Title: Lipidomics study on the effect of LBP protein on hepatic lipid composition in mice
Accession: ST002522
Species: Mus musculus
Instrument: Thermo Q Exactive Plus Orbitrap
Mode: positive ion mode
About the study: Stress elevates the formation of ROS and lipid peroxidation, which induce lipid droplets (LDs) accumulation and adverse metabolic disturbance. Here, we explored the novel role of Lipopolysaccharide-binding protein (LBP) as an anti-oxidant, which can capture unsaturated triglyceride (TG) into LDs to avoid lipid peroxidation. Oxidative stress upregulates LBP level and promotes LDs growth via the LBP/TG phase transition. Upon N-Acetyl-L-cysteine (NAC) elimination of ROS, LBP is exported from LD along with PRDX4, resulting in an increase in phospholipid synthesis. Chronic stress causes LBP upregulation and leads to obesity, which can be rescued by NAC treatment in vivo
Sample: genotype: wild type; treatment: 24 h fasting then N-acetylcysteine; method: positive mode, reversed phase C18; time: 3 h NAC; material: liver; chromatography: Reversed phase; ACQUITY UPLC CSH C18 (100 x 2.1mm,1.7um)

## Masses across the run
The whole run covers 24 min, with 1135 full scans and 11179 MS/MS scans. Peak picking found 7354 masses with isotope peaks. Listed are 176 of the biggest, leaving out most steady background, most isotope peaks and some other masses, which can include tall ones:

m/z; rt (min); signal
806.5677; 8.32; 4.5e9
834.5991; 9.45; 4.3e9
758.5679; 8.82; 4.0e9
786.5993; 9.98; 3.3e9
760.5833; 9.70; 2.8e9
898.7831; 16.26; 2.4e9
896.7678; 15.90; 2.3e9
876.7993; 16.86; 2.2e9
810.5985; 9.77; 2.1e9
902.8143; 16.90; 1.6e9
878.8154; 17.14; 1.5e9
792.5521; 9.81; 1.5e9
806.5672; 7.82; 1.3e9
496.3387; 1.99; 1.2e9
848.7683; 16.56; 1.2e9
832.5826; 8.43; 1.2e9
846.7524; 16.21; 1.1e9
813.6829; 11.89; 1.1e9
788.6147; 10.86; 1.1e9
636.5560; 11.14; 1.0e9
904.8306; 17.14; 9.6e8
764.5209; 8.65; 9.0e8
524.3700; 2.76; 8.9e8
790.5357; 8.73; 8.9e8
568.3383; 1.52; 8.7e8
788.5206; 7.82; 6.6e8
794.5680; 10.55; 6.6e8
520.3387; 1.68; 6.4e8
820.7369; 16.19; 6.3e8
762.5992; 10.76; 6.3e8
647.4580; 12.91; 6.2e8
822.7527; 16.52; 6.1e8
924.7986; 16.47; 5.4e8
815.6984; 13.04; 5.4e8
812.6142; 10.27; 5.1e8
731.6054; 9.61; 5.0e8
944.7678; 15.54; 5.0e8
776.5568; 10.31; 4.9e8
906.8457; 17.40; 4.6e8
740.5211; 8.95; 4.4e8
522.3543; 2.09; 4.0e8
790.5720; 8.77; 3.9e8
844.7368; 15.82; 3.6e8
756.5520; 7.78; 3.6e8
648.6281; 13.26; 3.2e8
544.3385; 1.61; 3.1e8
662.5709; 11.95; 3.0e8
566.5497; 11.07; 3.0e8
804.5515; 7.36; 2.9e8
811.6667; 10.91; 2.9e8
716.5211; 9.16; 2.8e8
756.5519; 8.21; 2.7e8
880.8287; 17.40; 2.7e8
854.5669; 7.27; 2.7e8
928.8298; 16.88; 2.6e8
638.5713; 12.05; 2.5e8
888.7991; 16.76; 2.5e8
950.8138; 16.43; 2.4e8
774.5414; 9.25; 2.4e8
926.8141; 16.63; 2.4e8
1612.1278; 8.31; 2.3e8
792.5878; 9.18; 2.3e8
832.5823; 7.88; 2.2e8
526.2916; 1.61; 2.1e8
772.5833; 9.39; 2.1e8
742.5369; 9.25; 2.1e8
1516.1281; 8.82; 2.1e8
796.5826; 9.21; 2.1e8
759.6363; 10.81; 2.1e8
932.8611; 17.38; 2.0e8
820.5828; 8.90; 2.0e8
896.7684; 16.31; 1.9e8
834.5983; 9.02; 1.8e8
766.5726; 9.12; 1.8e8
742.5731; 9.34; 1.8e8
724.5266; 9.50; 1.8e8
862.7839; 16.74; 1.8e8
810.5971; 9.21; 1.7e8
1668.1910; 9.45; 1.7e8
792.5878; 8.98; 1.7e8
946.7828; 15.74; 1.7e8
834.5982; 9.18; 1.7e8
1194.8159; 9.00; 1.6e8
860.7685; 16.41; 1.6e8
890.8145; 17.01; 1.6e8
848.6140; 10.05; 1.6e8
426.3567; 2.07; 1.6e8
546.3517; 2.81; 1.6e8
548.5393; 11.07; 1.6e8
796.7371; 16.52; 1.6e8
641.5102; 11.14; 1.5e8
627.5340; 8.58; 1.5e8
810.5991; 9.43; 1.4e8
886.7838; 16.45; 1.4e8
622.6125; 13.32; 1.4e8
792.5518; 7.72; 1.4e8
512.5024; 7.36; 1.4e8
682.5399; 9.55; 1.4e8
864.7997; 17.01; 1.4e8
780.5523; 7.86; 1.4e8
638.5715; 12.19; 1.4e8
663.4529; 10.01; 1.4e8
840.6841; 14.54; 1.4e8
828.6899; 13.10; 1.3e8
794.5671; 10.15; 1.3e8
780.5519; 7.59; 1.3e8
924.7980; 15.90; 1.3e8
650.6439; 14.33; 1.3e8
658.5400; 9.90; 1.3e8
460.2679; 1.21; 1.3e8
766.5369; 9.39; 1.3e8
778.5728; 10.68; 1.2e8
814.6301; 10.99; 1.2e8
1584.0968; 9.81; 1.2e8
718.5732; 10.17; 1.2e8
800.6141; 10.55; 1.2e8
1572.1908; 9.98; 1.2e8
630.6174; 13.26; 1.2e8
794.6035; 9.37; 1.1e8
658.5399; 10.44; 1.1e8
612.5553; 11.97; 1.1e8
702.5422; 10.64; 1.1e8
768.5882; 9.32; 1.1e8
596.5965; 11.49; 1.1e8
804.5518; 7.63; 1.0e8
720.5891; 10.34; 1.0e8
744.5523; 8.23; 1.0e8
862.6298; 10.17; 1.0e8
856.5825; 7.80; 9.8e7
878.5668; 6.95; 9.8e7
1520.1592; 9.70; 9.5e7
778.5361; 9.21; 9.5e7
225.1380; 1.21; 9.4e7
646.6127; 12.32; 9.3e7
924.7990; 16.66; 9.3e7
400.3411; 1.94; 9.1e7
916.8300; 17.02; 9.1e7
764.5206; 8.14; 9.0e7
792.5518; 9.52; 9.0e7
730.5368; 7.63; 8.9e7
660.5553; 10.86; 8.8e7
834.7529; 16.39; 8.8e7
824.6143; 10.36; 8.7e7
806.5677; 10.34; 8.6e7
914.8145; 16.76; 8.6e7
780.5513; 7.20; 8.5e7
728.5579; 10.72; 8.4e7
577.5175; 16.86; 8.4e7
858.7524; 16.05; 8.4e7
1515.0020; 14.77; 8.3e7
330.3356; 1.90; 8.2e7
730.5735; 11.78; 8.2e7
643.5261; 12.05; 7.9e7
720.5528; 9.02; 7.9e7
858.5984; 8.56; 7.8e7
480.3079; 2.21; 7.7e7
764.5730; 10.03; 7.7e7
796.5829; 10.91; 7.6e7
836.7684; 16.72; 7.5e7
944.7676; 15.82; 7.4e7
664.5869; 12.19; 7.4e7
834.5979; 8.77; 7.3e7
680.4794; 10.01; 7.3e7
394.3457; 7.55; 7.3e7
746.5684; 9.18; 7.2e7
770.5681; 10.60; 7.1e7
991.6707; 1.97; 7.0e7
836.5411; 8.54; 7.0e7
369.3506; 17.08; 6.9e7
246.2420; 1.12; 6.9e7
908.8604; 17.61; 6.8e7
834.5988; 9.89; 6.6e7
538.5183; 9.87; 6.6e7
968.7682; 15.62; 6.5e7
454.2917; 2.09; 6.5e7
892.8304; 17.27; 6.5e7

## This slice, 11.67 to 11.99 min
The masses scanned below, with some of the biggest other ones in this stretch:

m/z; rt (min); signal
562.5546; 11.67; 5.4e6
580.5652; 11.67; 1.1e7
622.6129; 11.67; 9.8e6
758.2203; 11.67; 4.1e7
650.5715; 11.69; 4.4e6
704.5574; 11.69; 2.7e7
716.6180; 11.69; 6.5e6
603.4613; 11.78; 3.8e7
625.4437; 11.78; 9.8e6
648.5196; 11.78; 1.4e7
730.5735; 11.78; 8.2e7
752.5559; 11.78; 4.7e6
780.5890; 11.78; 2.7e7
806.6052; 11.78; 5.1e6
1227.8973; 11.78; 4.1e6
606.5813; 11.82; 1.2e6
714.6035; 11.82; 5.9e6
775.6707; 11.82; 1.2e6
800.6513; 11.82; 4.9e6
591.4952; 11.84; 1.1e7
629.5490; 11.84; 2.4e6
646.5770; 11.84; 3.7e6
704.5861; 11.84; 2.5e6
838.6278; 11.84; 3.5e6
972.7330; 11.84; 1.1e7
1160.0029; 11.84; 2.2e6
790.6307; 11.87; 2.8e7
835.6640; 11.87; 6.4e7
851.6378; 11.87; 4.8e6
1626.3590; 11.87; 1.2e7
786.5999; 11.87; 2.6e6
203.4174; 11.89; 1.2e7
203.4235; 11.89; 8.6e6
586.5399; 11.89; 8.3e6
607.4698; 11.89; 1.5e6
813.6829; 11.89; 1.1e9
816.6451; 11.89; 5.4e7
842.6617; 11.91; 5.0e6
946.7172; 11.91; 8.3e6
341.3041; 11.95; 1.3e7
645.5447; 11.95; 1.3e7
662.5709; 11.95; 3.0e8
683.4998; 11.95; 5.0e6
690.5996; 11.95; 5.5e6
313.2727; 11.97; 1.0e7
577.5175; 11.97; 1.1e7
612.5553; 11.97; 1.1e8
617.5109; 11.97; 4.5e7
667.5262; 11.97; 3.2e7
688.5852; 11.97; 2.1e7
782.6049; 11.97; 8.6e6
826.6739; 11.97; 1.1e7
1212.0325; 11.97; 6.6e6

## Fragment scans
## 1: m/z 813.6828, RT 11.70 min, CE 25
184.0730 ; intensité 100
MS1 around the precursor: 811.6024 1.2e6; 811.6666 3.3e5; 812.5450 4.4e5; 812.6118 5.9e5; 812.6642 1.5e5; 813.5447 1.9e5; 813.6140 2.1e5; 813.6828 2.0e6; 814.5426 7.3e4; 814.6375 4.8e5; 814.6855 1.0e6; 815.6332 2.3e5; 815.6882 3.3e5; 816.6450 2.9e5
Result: Lipid: SM 42:2;O2 (C47H93N2O6P, [M+H]+).
Annotated peaks: 184.0730 C5H15NO4P+

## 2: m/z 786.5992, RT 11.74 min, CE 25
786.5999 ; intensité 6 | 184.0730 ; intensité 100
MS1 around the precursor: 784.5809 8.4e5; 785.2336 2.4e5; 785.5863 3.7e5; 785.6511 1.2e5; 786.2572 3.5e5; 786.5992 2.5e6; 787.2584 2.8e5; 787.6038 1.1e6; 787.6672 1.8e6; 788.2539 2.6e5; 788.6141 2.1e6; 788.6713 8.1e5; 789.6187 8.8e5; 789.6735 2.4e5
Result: Ion formula C44H85NO8P+; adduct and structure open. Likely class: Glycerophospholipids.
Annotated peaks: 184.0730 C5H15NO4P+; 786.5999 C44H85NO8P+ (precursor)

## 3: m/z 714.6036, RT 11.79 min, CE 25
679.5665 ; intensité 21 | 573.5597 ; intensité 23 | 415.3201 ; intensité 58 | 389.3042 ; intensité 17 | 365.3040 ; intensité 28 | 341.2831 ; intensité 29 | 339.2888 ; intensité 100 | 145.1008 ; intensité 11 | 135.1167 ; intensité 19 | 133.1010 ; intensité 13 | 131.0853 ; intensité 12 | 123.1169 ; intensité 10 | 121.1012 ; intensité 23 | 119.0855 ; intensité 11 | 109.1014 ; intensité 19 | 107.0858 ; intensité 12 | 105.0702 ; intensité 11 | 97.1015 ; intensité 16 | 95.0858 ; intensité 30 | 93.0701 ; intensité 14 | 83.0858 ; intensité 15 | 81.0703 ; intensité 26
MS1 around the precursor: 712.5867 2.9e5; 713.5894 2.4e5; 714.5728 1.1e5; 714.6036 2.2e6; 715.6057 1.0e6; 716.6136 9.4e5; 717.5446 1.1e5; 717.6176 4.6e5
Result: DG 18:1_24:5, C45H76O5, [M+NH4]+; diacylglycerol by its class-specific fragments.
Annotated peaks: 81.0703 C6H9+; 83.0858 C6H11+; 93.0701 C7H9+; 95.0858 C7H11+; 97.1015 C7H13+; 105.0702 C8H9+; 107.0858 C8H11+; 109.1014 C8H13+; 119.0855 C9H11+; 121.1012 C9H13+; 123.1169 C9H15+; 131.0853 C10H11+; 133.1010 C10H13+; 135.1167 C10H15+; 145.1008 C11H13+; 339.2888 C21H39O3+; 341.2831 C24H37O+; 389.3042 C25H41O3+; 415.3201 C27H43O3+; 573.5597 C39H73O2+; 679.5665 C45H75O4+

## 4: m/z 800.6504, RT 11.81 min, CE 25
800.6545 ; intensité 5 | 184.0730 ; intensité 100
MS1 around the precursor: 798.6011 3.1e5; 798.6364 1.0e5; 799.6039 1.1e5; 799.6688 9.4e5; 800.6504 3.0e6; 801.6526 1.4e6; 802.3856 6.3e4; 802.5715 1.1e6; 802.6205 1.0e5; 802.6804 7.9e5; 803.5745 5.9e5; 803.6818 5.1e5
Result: C46H91NO7P+; most likely C46H90NO7P as [M+H]+. No structure assigned.
Annotated peaks: 184.0730 C5H15NO4P+; 800.6545 C46H91NO7P+ (precursor)

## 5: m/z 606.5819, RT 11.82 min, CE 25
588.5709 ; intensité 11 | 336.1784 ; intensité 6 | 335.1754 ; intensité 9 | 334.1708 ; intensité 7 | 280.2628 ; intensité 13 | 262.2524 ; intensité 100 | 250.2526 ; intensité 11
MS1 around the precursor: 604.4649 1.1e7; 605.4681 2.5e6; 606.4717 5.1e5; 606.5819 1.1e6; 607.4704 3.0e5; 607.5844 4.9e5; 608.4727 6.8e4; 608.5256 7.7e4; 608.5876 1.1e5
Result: Tentatively the lipid Cer 39:2;O2 (C39H75NO3, [M+H]+).
Annotated peaks: 250.2526 C17H32N+; 262.2524 C18H32N+; 280.2628 C18H34NO+; 588.5709 C39H74NO2+

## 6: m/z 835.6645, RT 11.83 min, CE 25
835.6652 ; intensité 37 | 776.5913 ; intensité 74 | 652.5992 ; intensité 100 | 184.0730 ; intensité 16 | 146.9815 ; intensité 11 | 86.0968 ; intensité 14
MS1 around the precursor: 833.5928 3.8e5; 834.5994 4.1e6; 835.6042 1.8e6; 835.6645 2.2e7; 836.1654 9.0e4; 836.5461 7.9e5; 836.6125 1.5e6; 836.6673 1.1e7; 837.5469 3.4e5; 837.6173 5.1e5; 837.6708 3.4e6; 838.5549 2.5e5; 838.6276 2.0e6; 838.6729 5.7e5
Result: Appears at about the same time as scan 1, and the two masses fit one molecule, C47H93N2O6P, as [M+H]+ there and [M+Na]+ here. Lipid SM 42:2;O2 (C47H93N2O6P, [M+Na]+); chains and positions are not fixed.
Annotated peaks: 86.0968 C5H12N+; 146.9815 C2H5NaO4P+; 652.5992 C42H79NNaO2+; 776.5913 C44H84NNaO6P+; 835.6652 C47H93N2NaO6P+ (precursor)

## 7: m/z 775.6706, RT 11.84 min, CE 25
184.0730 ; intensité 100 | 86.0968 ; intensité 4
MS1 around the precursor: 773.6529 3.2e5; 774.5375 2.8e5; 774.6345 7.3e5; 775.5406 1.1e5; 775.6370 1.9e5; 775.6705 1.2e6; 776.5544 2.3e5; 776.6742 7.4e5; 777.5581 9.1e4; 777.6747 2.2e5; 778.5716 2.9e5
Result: Fragments are those of a sphingomyelin. Mass fits SM 39:0;O2, C44H91N2O6P, as [M+H]+.
Annotated peaks: 86.0968 C5H12N+; 184.0730 C5H15NO4P+

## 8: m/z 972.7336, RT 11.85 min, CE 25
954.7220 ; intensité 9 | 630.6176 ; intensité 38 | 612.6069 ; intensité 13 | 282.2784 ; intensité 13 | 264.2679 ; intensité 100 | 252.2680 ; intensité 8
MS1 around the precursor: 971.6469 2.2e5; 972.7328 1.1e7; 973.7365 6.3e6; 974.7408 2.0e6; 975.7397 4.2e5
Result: C54H102NO13+; most likely C54H101NO13 as [M+H]+. No structure assigned.
Annotated peaks: 252.2680 C17H34N+; 264.2679 C18H34N+; 282.2784 C18H36NO+; 612.6069 C42H78NO+; 630.6176 C42H80NO2+; 954.7220 C54H100NO12+

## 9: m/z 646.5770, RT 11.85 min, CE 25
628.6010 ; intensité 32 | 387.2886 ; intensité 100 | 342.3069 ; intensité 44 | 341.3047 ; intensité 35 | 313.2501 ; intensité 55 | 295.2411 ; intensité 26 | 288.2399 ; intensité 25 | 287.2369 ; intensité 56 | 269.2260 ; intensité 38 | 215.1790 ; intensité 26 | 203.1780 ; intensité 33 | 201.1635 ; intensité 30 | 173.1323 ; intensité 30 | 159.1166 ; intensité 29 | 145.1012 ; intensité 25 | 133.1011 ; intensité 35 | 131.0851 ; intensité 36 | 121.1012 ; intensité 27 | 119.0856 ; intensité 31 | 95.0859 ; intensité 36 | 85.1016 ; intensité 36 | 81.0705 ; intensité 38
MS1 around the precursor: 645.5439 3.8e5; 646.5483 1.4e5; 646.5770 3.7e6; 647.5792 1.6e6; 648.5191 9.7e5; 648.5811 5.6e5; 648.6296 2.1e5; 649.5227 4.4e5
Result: Ion formula probably C41H76NO4+.
Annotated peaks: 81.0705 C6H9+; 85.1016 C6H13+; 95.0859 C7H11+; 119.0856 C9H11+; 121.1012 C9H13+; 131.0851 C10H11+; 133.1011 C10H13+; 145.1012 C11H13+; 159.1166 C12H15+; 173.1323 C13H17+; 201.1635 C15H21+; 215.1790 C16H23+; 269.2260 C20H29+; 287.2369 C20H31O+; 341.3047 C21H41O3+

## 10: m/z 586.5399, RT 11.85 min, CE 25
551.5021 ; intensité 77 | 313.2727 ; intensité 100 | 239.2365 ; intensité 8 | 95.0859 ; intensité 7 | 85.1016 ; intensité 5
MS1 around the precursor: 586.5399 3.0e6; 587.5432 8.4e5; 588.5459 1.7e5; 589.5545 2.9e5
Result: Fragments are those of a diacylglycerol. Mass fits DG 16:0_16:0, C35H68O5, as [M+NH4]+. Branching and the place of the chain on the backbone are not determined.
Annotated peaks: 85.1016 C6H13+; 95.0859 C7H11+; 239.2365 C16H31O+; 551.5021 C35H67O4+

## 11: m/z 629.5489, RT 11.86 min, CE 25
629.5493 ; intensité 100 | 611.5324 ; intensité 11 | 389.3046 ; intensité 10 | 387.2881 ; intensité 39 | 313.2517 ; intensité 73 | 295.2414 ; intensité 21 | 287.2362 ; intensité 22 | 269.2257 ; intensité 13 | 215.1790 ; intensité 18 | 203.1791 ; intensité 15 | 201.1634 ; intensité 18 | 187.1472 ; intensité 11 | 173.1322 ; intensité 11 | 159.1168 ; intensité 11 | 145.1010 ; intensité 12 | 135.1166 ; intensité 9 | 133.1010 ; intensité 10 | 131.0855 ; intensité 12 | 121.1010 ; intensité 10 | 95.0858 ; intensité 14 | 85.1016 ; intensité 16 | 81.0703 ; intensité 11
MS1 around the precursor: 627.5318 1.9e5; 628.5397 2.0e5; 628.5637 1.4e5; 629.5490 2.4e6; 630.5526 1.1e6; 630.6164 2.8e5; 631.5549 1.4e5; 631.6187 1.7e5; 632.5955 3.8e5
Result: Ion formula C41H73O4+; adduct and structure open. Likely class: Glycerolipids.
Annotated peaks: 81.0703 C6H9+; 85.1016 C6H13+; 95.0858 C7H11+; 121.1010 C9H13+; 131.0855 C10H11+; 133.1010 C10H13+; 135.1166 C10H15+; 145.1010 C11H13+; 159.1168 C12H15+; 173.1322 C13H17+; 201.1634 C15H21+; 203.1791 C15H23+; 215.1790 C16H23+; 269.2257 C20H29+; 287.2362 C20H31O+; 295.2414 C22H31+; 389.3046 C25H41O3+; 629.5493 C41H73O4+ (precursor)

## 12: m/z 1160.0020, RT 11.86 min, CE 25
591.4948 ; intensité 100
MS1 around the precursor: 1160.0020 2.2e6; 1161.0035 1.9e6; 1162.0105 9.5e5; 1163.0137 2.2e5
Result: Ion formula C70H136NaO10+; adduct and structure open. Another ion of the same compound would help confirm this. Much of the strong signal is not assigned to this ion.

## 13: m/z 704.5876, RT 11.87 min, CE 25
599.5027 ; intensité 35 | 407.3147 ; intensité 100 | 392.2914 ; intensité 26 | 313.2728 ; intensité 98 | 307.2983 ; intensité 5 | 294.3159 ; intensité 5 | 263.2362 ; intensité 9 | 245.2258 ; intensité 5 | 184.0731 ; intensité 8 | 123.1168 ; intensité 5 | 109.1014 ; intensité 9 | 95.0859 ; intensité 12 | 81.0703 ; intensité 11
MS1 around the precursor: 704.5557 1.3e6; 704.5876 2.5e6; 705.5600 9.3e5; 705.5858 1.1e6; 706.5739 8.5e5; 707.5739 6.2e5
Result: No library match. No confident formula. Low-mass fragments fit 123.1168 C9H15+, 109.1014 C8H13+, 95.0859 C7H11+, 81.0703 C6H9+.

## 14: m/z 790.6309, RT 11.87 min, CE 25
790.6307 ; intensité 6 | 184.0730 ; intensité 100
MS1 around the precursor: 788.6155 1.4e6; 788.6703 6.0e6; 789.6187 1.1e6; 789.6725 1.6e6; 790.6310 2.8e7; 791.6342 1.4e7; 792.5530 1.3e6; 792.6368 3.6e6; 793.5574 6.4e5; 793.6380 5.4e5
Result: Ion formula C44H89NO8P+; adduct and structure open.
Annotated peaks: 184.0730 C5H15NO4P+; 790.6307 C44H89NO8P+ (precursor)

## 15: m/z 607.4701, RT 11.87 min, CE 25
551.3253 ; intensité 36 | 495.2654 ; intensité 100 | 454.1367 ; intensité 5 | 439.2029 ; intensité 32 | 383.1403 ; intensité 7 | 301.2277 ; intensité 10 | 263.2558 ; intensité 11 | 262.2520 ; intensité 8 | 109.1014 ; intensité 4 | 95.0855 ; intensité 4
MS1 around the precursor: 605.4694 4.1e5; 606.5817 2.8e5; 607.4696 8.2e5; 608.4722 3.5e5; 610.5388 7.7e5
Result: Appears at about the same time as scan 10, and together they fit one molecule, C35H68O5, as [M+NH4]+ there and [M+K]+ here. So this ion is probably C35H68KO5+.

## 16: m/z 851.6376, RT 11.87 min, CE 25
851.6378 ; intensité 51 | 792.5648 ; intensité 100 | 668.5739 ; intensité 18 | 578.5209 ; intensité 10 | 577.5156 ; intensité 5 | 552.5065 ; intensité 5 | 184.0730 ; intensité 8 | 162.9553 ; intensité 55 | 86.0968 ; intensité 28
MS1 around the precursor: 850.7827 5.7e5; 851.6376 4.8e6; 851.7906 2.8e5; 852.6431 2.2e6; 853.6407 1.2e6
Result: Appears at about the same time as scan 1, and together they fit one molecule, C47H93N2O6P, as [M+H]+ there and [M+K]+ here. Lipid SM 42:2;O2 (C47H93N2O6P, [M+K]+); chains and positions are not fixed. Another ion of the same compound would help confirm this.
Annotated peaks: 86.0968 C5H12N+; 792.5648 C44H84KNO6P+; 851.6378 C47H93KN2O6P+ (precursor)

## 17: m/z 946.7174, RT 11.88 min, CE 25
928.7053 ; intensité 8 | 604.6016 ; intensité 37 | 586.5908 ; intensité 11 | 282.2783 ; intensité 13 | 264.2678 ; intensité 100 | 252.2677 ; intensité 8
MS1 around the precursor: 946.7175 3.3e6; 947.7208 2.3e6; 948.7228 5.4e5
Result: Ion formula C52H100NO13+; adduct and structure open.

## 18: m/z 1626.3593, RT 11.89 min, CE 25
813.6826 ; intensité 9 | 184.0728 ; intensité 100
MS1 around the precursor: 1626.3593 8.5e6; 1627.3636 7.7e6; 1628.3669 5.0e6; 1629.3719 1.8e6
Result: Elutes with scan 1, and together they fit one molecule, C47H93N2O6P, as [M+H]+ there and [2M+H]+ here. Lipid SM 42:2;O2 (C47H93N2O6P, [2M+H]+); chains and positions are not fixed. Another ion of the same compound would help confirm this.

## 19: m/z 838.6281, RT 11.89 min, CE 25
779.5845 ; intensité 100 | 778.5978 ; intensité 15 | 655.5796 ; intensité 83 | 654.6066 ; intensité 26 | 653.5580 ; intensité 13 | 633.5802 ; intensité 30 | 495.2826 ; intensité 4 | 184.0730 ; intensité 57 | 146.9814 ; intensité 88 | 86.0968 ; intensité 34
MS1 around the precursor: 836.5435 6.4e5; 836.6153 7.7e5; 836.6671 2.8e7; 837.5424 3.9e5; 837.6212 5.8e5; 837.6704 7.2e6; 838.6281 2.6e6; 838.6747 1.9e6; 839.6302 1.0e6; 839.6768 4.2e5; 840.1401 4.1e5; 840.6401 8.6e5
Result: Lipid PC 38:1 (C46H90NO8P, [M+Na]+); chains and positions are not fixed. Another ion of the same compound would help confirm this.
Annotated peaks: 86.0968 C5H12N+; 146.9814 C2H5NaO4P+

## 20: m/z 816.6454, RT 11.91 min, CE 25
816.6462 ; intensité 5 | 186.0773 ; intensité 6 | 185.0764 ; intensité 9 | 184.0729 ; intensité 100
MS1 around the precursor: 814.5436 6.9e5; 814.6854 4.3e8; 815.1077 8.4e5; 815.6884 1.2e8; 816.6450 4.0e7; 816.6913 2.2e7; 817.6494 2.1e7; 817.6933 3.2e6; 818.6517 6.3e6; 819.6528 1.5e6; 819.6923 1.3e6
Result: Level 3: PC 38:1 | C46H90NO8P | [M+H]+.
Annotated peaks: 184.0729 C5H15NO4P+; 816.6462 C46H91NO8P+ (precursor)

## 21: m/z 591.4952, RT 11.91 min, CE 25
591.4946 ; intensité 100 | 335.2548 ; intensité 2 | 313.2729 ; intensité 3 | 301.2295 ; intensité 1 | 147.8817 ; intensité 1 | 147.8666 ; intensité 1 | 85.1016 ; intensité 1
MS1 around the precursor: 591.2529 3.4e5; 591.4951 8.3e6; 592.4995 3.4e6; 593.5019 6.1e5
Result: Ion formula probably C35H68NaO5+.
Annotated peaks: 85.1016 C6H13+; 313.2729 C19H37O3+; 335.2548 C19H36NaO3+; 591.4946 C35H68NaO5+ (precursor)

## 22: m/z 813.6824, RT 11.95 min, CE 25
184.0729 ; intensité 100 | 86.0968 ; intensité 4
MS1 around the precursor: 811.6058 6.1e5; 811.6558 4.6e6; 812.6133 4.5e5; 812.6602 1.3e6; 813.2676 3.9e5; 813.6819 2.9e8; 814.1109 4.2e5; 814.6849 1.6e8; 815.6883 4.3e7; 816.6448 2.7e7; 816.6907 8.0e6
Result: Lipid SM 42:2;O2 (C47H93N2O6P, [M+H]+); chains and positions are not fixed.
Annotated peaks: 86.0968 C5H12N+; 184.0729 C5H15NO4P+

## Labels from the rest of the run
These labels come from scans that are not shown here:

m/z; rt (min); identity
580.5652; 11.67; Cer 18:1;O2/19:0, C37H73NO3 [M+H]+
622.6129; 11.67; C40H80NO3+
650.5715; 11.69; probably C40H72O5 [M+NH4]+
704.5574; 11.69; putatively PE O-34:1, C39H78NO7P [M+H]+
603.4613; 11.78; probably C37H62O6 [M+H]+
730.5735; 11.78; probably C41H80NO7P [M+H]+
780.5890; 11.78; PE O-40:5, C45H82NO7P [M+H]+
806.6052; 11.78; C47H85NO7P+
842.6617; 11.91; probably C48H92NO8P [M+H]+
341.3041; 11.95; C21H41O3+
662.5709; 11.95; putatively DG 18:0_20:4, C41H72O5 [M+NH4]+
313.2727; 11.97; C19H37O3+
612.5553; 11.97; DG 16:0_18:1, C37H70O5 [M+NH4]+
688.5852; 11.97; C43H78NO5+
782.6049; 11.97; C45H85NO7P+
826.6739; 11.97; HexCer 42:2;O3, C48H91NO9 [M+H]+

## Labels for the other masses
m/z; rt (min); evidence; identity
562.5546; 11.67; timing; probably [M+H-H2O]+ of the molecule that gives 580.5652 (Cer 18:1;O2/19:0)
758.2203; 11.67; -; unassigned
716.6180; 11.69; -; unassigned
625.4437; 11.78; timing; probably [M+Na]+ of the molecule that gives 603.4613 (C37H62O6)
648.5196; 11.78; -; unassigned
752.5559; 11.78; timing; probably [M+Na]+ of the molecule that gives 730.5735 (C41H80NO7P)
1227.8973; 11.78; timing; probably [2M+Na]+ of the molecule that gives 603.4613 (C37H62O6)
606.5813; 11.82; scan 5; tentatively Cer 39:2;O2, C39H75NO3 [M+H]+
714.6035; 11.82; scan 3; DG 18:1_24:5, C45H76O5 [M+NH4]+
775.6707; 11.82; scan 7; SM 39:0;O2, C44H91N2O6P [M+H]+
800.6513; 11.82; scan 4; probably C46H90NO7P [M+H]+
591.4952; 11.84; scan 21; tentatively C35H68NaO5+
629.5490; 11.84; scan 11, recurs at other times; C41H73O4+ (perhaps background, or a peak's tail)
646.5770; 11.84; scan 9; tentatively C41H76NO4+
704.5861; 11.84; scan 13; unassigned
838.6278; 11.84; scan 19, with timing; probably [M+Na]+ of the molecule that gives 816.6451 (PC 38:1)
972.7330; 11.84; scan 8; probably C54H101NO13 [M+H]+
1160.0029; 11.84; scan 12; probably C70H136NaO10+ (the spectrum may be mixed)
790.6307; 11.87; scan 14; C44H89NO8P+
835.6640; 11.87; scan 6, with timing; probably [M+Na]+ of the molecule that gives 813.6829 (SM 42:2;O2)
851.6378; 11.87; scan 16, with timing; probably [M+K]+ of the molecule that gives 813.6829 (SM 42:2;O2)
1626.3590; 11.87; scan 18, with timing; probably [2M+H]+ of the molecule that gives 813.6829 (SM 42:2;O2)
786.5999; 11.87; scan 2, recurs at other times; C44H85NO8P+ (perhaps background, or a peak's tail)
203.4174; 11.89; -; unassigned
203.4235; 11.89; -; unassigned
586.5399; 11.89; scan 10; DG 16:0_16:0, C35H68O5 [M+NH4]+
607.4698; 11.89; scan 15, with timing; probably [M+K]+ of the molecule that gives 586.5399 (DG 16:0_16:0)
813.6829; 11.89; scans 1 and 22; SM 42:2;O2, C47H93N2O6P [M+H]+
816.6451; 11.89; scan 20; PC 38:1, C46H90NO8P [M+H]+
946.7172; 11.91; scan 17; probably C52H100NO13+
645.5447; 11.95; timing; probably [M+H]+ of the molecule that gives 662.5709 (putatively DG 18:0_20:4)
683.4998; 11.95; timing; probably [M+K]+ of the molecule that gives 662.5709 (putatively DG 18:0_20:4)
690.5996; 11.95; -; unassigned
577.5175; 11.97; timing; probably [M+H-H2O]+ of the molecule that gives 612.5553 (DG 16:0_18:1)
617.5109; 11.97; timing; probably [M+Na]+ of the molecule that gives 612.5553 (DG 16:0_18:1)
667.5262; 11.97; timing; probably [M+Na]+ of the molecule that gives 662.5709 (putatively DG 18:0_20:4)
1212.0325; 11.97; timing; probably [2M+Na]+ of the molecule that gives 612.5553 (DG 16:0_18:1)

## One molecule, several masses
- At 11.67 min, 2 masses probably come from one molecule, Cer 18:1;O2/19:0 (C37H73NO3): 580.5652 [M+H]+ and 562.5546 [M+H-H2O]+.
- At 11.78 min, 2 masses probably come from one molecule, C41H80NO7P: 730.5735 [M+H]+ and 752.5559 [M+Na]+.
- At 11.78 min, 3 masses probably come from one molecule, C37H62O6: 603.4613 [M+H]+, 625.4437 [M+Na]+ and 1227.8973 [2M+Na]+.
- At 11.89 min, 4 masses probably come from one molecule, SM 42:2;O2 (C47H93N2O6P): 813.6829 [M+H]+, 835.6640 [M+Na]+, 851.6378 [M+K]+ and 1626.3590 [2M+H]+.
- At 11.89 min, 2 masses probably come from one molecule, PC 38:1 (C46H90NO8P): 816.6451 [M+H]+ and 838.6278 [M+Na]+.
- At 11.89 min, 2 masses probably come from one molecule, DG 16:0_16:0 (C35H68O5): 586.5399 [M+NH4]+ and 607.4698 [M+K]+.
- At 11.95 min, 4 masses probably come from one molecule, putatively DG 18:0_20:4 (C41H72O5): 662.5709 [M+NH4]+, 645.5447 [M+H]+, 667.5262 [M+Na]+ and 683.4998 [M+K]+.
- At 11.97 min, 4 masses probably come from one molecule, DG 16:0_18:1 (C37H70O5): 612.5553 [M+NH4]+, 617.5109 [M+Na]+, 577.5175 [M+H-H2O]+ and 1212.0325 [2M+Na]+.